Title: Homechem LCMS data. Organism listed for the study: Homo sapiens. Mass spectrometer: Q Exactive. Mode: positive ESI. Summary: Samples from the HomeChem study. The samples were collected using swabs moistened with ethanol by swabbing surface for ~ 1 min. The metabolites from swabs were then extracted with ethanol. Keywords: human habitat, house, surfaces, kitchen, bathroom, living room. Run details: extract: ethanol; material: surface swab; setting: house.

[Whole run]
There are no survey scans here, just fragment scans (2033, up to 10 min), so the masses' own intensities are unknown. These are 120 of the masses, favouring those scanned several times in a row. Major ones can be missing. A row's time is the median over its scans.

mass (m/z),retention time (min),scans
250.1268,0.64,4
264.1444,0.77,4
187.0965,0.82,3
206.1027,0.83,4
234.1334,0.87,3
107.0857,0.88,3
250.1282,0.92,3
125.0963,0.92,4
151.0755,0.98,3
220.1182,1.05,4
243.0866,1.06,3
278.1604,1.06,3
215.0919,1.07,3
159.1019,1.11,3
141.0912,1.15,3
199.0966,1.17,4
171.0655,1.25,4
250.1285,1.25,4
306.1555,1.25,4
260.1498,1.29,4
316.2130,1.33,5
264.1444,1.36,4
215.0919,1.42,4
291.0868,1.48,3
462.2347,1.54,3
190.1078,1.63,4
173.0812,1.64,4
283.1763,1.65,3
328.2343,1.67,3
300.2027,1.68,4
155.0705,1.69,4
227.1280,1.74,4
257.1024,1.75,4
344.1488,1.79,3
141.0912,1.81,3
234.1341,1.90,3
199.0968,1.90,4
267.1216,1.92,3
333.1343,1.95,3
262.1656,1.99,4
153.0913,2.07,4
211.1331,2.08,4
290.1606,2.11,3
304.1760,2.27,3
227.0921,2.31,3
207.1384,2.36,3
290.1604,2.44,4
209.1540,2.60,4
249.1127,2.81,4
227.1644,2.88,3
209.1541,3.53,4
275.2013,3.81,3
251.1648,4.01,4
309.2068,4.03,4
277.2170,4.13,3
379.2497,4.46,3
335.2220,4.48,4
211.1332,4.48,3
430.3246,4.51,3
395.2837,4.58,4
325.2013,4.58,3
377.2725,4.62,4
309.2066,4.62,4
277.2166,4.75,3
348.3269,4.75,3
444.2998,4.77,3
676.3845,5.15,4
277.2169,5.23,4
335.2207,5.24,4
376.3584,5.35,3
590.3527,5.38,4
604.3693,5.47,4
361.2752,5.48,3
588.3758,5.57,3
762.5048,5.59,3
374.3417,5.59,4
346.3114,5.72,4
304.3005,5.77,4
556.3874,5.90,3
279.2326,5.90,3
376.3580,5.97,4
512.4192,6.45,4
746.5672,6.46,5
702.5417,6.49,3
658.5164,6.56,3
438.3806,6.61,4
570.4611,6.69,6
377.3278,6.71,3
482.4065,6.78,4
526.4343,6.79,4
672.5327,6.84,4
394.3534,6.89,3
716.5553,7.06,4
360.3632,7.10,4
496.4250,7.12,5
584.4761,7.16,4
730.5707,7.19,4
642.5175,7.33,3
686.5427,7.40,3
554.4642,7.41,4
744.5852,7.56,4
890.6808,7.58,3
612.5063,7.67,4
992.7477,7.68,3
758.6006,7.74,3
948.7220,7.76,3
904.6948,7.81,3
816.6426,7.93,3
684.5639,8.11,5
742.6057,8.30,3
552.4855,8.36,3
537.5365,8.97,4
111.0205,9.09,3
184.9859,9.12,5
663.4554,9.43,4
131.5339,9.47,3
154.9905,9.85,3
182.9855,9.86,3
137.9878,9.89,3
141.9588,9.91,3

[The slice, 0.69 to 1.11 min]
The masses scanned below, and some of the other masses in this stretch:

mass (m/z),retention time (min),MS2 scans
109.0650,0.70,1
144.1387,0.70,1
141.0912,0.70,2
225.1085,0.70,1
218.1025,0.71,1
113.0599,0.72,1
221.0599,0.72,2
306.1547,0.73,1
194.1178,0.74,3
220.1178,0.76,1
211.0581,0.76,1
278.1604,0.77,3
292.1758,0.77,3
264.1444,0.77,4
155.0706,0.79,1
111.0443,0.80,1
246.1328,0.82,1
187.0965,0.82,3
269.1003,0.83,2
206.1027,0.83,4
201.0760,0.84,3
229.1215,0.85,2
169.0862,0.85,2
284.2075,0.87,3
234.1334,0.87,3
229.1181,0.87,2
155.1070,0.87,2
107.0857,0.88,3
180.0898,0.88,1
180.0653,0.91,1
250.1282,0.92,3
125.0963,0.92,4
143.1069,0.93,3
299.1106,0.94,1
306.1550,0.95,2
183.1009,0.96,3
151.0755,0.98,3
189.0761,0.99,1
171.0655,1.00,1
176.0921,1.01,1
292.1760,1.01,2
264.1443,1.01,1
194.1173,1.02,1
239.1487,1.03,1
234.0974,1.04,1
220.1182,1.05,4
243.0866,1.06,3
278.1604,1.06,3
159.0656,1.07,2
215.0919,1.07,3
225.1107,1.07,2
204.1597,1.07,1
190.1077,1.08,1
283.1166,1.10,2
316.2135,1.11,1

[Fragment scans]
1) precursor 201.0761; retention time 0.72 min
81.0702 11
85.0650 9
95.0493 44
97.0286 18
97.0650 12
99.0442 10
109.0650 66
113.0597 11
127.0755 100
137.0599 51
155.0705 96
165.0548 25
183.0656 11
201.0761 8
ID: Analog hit: Hydroxyphenyllactic acid | O=C(O)C(O)Cc1ccc(O)cc1 | [M+H]+ | delta +18.0106 | +H2O. 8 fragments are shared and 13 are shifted. Ion formula C9H13O5+. Treat the relationship as a lead only.

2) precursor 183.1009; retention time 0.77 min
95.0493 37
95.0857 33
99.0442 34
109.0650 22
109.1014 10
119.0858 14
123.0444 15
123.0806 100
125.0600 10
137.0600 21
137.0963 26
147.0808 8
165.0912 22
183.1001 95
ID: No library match. Formula: undetermined. Neutral losses: H2O to 165.0912, CH2O2 to 137.0963, C2H6O to 137.0600, CH2O2 + H2O to 119.0858. Fragments with one fitting formula: 137.0963 C9H13O+, 109.0650 C7H9O+, 99.0442 C5H7O2+, 95.0857 C7H11+, 95.0493 C6H7O+.

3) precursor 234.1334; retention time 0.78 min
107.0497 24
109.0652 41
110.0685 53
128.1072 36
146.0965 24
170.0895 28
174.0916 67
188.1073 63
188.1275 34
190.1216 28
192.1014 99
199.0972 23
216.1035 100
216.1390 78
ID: Ion formula probably C10H20NO5+. This scan alone may not settle the call.

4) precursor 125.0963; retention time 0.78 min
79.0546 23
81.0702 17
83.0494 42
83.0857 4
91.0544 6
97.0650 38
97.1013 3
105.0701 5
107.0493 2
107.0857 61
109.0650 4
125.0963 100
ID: The ion is C8H13O+. Confidence 1.00. Likely class: Organooxygen compounds. Possibly formed in the source.

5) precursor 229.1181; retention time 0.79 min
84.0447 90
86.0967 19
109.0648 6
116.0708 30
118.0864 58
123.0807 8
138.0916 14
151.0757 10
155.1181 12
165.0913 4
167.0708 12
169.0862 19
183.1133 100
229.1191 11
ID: Tentative: Pyroglutamylvaline (C10H16N2O4, [M+H]+), CC(C)C(NC(=O)C1CCC(=O)N1)C(=O)O, or a close isomer.

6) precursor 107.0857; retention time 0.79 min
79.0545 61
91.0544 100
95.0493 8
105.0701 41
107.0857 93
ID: The ion is C8H11+. Confidence 1.00.

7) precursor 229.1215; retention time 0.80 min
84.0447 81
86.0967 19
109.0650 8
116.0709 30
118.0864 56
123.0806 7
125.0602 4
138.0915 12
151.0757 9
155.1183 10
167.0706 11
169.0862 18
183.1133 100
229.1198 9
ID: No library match. Formula: undetermined. Fragments with one fitting formula: 151.0757 C9H11O2+, 109.0650 C7H9O+, 86.0967 C5H12N+. Often a marker: 86.0967 (leucine or isoleucine immonium); isomers are possible.

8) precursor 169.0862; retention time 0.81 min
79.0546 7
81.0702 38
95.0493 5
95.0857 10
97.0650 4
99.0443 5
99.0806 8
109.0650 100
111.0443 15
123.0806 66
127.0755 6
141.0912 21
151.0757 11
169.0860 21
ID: The ion is C9H13O3+. Confidence 1.00.

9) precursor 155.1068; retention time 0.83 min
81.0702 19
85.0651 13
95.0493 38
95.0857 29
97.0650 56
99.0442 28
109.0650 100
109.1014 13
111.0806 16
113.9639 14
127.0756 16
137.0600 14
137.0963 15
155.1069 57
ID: C9H15O2+; most likely C9H14O2 as [M+H]+. No structure assigned. Confidence 0.85.

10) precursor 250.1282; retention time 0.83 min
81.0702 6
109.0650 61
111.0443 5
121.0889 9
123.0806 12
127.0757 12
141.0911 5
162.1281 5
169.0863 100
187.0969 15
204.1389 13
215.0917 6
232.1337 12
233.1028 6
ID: C10H20NO6+; most likely C10H16O6 as [M+NH4]+. No structure assigned. Confidence 0.95.

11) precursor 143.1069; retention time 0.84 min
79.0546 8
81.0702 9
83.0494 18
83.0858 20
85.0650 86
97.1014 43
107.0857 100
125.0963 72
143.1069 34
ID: C8H15O2+; most likely C8H14O2 as [M+H]+. No structure assigned. Confidence 0.80.

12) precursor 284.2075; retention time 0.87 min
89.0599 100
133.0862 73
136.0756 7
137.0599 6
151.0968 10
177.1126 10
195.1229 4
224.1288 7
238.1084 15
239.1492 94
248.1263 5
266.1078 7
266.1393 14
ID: [M+NH4]+ of C12H26O6; best candidate, uncertain: 3,6,9,12,15-Pentaoxaheptadecan-1-ol, CCOCCOCCOCCOCCOCCO. Confidence 0.52. Likely class: Organooxygen compounds.
Candidates for C12H26O6 [M+NH4]+, with the chance of each: 3,6,9,12,15-Pentaoxaheptadecan-1-ol, CCOCCOCCOCCOCCOCCO 52%; not listed 48%

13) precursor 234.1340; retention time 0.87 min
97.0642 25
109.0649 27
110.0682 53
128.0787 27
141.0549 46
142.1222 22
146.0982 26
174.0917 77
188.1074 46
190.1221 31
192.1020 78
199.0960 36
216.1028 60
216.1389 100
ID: Ion formula probably C10H20NO5+. This scan alone may not settle the call.

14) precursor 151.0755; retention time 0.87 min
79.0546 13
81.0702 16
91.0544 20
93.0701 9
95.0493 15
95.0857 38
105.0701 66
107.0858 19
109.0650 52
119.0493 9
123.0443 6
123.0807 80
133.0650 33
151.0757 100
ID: The ion is C9H11O2+. Confidence 1.00.

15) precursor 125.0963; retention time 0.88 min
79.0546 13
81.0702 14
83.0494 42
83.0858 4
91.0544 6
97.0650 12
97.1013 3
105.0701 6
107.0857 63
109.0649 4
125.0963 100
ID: Comes out with scan 11, and the two masses fit one molecule, C8H14O2, as [M+H]+ there and [M+H-H2O]+ here. The ion is then C8H13O+.

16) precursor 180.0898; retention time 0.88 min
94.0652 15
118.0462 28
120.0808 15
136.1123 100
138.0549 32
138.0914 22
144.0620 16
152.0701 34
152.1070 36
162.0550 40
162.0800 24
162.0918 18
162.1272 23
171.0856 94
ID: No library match. Formula: undetermined. Neutral losses: H2O to 162.0800. Fragments with one fitting formula: 138.0914 C8H12NO+, 138.0549 C7H8NO2+, 120.0808 C8H10N+. Often a marker: 120.0808 (phenylalanine immonium); isomers are possible.

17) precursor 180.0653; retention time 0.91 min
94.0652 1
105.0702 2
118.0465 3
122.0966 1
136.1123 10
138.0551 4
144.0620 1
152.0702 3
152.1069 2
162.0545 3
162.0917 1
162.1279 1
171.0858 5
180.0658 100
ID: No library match. Formula: undetermined. Neutral losses: H2O to 162.0545, CO to 152.0702, C2H2O to 138.0551, C3H2O3 to 94.0652. Fragments with one fitting formula: 138.0551 C7H8NO2+, 105.0702 C8H9+, 94.0652 C6H8N+.

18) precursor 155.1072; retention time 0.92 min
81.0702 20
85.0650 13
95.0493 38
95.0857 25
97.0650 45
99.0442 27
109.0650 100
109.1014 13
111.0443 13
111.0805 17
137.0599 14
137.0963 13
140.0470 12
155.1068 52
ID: C9H15O2+; most likely C9H14O2 as [M+H]+. No structure assigned. Confidence 0.85.

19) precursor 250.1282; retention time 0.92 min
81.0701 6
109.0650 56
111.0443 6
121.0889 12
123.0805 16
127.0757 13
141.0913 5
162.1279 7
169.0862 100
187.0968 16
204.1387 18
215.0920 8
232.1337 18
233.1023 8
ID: C10H20NO6+; most likely C10H16O6 as [M+NH4]+. No structure assigned. Confidence 0.81.

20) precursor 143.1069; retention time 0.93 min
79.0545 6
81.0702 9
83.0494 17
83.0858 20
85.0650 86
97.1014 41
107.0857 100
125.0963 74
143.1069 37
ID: C8H15O2+; most likely C8H14O2 as [M+H]+. No structure assigned. Confidence 0.80.

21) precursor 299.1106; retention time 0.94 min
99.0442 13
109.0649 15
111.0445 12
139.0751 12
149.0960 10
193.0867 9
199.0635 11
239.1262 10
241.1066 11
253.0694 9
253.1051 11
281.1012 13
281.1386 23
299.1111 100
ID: Ion formula probably C12H20NaO7+. Confidence 0.58.

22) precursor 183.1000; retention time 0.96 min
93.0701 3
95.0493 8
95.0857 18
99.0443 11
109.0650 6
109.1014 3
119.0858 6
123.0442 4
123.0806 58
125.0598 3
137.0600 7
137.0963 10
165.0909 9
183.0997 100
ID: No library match. Formula: undetermined. Fragments with one fitting formula: 137.0963 C9H13O+, 109.0650 C7H9O+, 99.0443 C5H7O2+, 95.0857 C7H11+, 95.0493 C6H7O+.

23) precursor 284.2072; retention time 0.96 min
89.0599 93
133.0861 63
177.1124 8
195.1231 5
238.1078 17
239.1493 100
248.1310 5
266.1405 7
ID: [M+NH4]+ of C12H26O6; best candidate, uncertain: 3,6,9,12,15-Pentaoxaheptadecan-1-ol, CCOCCOCCOCCOCCOCCO. Confidence 0.53. Likely class: Organooxygen compounds.
Candidates for C12H26O6 [M+NH4]+, with the chance of each: 3,6,9,12,15-Pentaoxaheptadecan-1-ol, CCOCCOCCOCCOCCOCCO 53%; not listed 47%

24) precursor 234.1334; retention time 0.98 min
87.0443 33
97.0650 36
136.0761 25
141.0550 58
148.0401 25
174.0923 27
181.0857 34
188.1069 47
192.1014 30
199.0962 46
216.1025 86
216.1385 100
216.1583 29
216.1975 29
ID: Ion formula probably C10H20NO5+. This scan alone may not settle the call.

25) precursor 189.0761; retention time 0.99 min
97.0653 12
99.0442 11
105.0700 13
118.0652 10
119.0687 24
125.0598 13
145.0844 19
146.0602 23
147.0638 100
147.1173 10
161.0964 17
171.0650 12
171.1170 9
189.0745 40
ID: The ion is C8H13O5+. Another ion of the same compound would help confirm this.

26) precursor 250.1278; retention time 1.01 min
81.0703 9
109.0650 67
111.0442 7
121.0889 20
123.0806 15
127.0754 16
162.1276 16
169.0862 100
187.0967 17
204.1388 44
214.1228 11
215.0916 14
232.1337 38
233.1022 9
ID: C10H20NO6+; most likely C10H16O6 as [M+NH4]+. No structure assigned. Confidence 0.82.

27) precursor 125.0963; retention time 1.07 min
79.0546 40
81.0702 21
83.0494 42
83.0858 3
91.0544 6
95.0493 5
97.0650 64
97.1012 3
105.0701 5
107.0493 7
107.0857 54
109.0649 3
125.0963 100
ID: This mass peaks at the same time as that of scan 11, and together they fit one molecule, C8H14O2, as [M+H]+ there and [M+H-H2O]+ here. That would make the ion C8H13O+.

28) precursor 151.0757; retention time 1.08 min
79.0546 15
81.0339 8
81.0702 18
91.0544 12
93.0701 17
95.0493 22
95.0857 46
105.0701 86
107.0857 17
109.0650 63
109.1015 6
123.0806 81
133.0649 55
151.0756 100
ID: The ion is C9H11O2+. Confidence 1.00.

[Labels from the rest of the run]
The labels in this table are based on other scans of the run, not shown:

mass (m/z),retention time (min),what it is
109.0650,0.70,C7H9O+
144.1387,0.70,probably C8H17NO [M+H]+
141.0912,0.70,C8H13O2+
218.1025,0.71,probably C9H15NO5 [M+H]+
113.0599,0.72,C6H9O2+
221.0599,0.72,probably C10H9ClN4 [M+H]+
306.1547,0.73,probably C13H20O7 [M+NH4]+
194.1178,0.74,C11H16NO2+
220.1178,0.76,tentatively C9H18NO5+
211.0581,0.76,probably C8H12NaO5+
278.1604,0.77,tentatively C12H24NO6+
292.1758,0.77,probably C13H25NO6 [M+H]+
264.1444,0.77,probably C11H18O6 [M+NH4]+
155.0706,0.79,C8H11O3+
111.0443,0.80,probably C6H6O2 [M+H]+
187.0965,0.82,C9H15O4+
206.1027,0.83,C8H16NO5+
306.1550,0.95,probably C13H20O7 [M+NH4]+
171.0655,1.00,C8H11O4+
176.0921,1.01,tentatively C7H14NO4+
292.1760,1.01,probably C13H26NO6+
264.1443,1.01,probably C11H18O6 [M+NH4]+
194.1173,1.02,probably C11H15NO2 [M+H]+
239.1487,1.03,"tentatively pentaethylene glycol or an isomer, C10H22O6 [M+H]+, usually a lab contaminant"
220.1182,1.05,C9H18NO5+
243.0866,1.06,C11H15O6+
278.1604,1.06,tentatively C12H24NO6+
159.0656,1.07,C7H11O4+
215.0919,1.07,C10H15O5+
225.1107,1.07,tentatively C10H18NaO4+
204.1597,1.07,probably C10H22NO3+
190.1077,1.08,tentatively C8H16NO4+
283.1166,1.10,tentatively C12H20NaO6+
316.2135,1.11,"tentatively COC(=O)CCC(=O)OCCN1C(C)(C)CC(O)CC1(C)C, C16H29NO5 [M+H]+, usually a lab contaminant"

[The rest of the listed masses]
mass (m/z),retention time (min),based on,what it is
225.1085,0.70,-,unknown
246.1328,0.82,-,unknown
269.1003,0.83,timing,probably [M+Na]+ of the molecule that gives 264.1444 (C11H18O6)
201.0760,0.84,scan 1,C9H13O5+
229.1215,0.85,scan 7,unknown
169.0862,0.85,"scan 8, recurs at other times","C9H13O3+ (perhaps background, or a peak's tail)"
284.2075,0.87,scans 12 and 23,"tentatively 3,6,9,12,15-Pentaoxaheptadecan-1-ol, C12H26O6 [M+NH4]+, usually a lab contaminant"
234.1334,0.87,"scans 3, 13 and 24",tentatively C10H20NO5+
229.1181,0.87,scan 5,"tentatively Pyroglutamylvaline or an isomer, C10H16N2O4 [M+H]+"
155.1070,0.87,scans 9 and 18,probably C9H14O2 [M+H]+
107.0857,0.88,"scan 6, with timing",probably [M+H-2H2O]+ of the molecule that gives 143.1069 (C8H14O2)
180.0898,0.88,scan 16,unknown
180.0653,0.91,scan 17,unknown
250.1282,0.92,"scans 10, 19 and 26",probably C10H16O6 [M+NH4]+
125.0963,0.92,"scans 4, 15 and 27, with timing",probably [M+H-H2O]+ of the molecule that gives 143.1069 (C8H14O2)
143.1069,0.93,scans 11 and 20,probably C8H14O2 [M+H]+
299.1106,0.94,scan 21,tentatively C12H20NaO7+
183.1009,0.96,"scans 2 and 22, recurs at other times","unknown (perhaps background, or a peak's tail)"
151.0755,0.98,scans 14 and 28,C9H11O2+
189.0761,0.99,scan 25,probably C8H13O5+
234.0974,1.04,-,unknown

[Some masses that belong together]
- At 0.77 min, 2 masses probably come from one molecule, C11H18O6: 264.1444 [M+NH4]+ and 269.1003 [M+Na]+.
- At 0.93 min, 3 masses probably come from one molecule, C8H14O2: 143.1069 [M+H]+, 125.0963 [M+H-H2O]+ and 107.0857 [M+H-2H2O]+.